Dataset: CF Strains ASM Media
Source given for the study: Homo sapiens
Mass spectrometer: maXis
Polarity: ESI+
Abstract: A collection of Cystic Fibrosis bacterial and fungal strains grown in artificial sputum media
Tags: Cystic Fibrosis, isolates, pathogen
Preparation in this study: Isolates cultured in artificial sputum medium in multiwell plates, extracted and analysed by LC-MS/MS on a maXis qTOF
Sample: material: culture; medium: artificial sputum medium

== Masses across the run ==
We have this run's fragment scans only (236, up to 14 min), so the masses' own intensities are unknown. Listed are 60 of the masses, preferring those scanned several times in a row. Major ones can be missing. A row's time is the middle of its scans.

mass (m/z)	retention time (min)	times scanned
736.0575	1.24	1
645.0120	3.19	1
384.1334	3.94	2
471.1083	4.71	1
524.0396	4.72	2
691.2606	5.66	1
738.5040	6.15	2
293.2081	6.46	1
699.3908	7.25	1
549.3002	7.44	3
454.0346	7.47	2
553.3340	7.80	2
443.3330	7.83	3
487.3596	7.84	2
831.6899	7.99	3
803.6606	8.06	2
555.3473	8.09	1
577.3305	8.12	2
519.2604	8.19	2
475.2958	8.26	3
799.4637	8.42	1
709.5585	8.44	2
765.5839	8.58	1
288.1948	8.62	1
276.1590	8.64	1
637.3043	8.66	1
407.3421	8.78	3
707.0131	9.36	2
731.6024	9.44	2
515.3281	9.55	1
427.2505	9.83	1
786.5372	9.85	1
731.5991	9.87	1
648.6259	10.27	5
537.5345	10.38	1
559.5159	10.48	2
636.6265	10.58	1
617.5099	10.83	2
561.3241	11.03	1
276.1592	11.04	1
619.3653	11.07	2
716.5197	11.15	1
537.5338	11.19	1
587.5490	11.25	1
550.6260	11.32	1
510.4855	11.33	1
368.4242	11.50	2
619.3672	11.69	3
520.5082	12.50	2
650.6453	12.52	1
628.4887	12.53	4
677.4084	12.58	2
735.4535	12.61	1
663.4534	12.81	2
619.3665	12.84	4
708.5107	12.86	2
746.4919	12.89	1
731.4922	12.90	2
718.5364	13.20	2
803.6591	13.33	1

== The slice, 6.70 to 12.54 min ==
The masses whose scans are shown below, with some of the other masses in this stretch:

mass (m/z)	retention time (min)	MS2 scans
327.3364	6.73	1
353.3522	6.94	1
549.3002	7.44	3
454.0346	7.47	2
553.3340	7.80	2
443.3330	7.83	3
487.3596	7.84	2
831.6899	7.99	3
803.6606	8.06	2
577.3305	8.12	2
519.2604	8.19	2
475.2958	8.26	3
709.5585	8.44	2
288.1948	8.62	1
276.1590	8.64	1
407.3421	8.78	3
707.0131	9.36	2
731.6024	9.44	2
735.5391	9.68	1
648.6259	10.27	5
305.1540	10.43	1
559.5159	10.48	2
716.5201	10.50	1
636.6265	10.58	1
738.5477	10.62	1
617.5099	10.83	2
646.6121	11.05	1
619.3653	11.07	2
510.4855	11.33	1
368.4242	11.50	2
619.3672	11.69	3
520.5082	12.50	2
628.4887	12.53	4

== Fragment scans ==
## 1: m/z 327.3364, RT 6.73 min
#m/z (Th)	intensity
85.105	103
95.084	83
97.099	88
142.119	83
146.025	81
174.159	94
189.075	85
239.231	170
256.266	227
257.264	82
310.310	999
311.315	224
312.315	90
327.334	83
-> C20H43N2O+; most likely C20H42N2O as [M+H]+. No structure assigned. Estimated probability 0.86.
Ranked candidates for C20H42N2O [M+H]+: N-(2-aminoethyl)octadecanamide, CCCCCCCCCCCCCCCCCC(=O)NCCN 16% | palmitoylputrescine, CCCCCCCCCCCCCCCC(=O)NCCCCN 16% | none of these 68%
Peaks: 256.266 C16H34NO+ | 310.310 C20H40NO+ | 327.334 C20H43N2O+ (precursor)

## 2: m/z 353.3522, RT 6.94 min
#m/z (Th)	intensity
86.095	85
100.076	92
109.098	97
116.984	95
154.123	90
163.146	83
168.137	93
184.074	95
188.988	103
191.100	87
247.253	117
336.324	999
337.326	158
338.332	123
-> C22H45N2O+; most likely C22H44N2O as [M+H]+. No structure assigned. Estimated probability 0.98.
Peaks: 100.076 C5H10NO+ | 154.123 C9H16NO+ | 336.324 C22H42NO+

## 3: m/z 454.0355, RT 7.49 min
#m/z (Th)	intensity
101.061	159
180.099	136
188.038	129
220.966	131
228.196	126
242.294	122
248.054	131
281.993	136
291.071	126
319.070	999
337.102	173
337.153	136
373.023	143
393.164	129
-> Ion formula probably C22H14Cl2N3O4+.

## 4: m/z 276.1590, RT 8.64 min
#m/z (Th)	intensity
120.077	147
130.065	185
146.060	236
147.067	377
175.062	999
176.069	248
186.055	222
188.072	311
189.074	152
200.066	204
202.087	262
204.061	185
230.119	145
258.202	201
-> C16H22NO3+; most likely C16H21NO3 as [M+H]+. No structure assigned. Estimated probability 0.91.
Ranked candidates for C16H21NO3 [M+H]+: 3-hydroxy-2-(7-hydroxyheptyl)-1H-quinolin-4-one, OCCCCCCCc1nc2ccccc2c(O)c1O (in silico) 10% | none of these 90%
Peaks: 130.065 C9H8N+ | 146.060 C9H8NO+ | 176.069 C10H10NO2+ | 188.072 C11H10NO2+ | 202.087 C12H12NO2+ | 230.119 C14H16NO2+

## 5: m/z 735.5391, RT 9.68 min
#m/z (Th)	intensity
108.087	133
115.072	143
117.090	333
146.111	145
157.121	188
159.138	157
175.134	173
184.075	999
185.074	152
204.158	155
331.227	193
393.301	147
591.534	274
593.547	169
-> Unassigned.

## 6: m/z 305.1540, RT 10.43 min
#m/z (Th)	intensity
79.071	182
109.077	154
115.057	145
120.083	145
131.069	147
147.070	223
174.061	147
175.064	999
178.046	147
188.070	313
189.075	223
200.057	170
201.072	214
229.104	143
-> Small ions: 109.077 C6H9N2+.

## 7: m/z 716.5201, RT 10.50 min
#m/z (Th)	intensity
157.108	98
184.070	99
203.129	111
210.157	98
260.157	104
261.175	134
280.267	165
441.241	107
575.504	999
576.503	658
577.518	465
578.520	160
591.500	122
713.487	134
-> The ion is C39H75NO8P+. Estimated probability 0.96. Class: Glycerophospholipids.
Peaks: 203.129 C10H19O4+ | 575.504 C37H67O4+ | 577.518 C37H69O4+ | 591.500 C37H67O5+

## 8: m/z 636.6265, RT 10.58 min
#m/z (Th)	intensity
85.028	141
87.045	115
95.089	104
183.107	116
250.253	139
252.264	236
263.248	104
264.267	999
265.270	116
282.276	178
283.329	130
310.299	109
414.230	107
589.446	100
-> The fragments point to ceramide: Cer 18:1;O2/23:0, C41H81NO3, [M+H]+. Double-bond positions are not determined.
Peaks: 85.028 C4H5O2+ | 87.045 C4H7O2+ | 250.253 C17H32N+ | 264.267 C18H34N+

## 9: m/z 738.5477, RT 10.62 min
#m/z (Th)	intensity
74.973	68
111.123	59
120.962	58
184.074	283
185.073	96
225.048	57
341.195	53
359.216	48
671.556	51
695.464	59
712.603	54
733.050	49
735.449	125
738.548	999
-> Level 3: PC O-34:5 | C42H76NO7P | [M+H]+.
Peaks: 184.074 C5H15NO4P+ | 738.548 C42H77NO7P+ (precursor)

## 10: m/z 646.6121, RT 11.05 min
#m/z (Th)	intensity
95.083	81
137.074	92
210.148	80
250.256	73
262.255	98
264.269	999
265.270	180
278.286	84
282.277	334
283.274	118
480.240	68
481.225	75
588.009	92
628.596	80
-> Level 3: Cer 18:1;O2/24:2 | C42H79NO3 | [M+H]+.
Peaks: 210.148 C12H20NO2+ | 262.255 C18H32N+ | 264.269 C18H34N+ | 278.286 C19H36N+ | 282.277 C18H36NO+

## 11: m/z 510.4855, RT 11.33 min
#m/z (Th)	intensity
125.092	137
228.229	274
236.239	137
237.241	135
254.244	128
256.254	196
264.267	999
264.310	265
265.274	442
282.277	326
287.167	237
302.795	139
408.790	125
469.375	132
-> ceramide; Cer 18:1;O2/14:0; C32H63NO3; [M+H]+.
Peaks: 236.239 C16H30N+ | 264.267 C18H34N+

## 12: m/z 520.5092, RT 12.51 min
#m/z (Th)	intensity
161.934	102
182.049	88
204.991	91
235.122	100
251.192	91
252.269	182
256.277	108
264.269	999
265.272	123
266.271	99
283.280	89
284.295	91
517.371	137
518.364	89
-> Cer 18:1;O2/16:0, C34H67NO3, [M+H-H2O]+; ceramide by its class-specific fragments.
Peaks: 252.269 C17H34N+ | 264.269 C18H34N+ | 284.295 C18H38NO+

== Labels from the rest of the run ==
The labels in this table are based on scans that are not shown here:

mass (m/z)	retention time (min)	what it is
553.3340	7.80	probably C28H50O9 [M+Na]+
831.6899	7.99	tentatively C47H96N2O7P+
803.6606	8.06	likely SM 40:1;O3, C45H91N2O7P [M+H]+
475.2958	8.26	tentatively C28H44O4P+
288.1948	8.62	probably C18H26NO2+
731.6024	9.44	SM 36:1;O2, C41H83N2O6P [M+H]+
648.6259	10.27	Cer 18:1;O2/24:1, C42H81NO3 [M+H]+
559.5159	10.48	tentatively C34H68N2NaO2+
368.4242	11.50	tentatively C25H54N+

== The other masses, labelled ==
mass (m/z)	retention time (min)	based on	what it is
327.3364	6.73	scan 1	probably C20H42N2O [M+H]+
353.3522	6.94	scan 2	probably C22H44N2O [M+H]+
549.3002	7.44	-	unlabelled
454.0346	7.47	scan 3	tentatively C22H14Cl2N3O4+
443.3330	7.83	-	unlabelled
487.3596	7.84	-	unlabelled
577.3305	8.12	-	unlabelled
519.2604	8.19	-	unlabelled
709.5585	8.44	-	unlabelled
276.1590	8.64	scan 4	probably C16H21NO3 [M+H]+
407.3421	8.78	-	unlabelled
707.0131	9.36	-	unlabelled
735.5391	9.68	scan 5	unlabelled
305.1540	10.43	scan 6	unlabelled
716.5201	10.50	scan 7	C39H75NO8P+
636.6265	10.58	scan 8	Cer 18:1;O2/23:0, C41H81NO3 [M+H]+
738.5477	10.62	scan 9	PC O-34:5, C42H76NO7P [M+H]+
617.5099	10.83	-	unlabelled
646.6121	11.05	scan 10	Cer 18:1;O2/24:2, C42H79NO3 [M+H]+
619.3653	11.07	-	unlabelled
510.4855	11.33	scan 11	Cer 18:1;O2/14:0, C32H63NO3 [M+H]+
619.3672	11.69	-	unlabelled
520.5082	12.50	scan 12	Cer 18:1;O2/16:0, C34H67NO3 [M+H-H2O]+
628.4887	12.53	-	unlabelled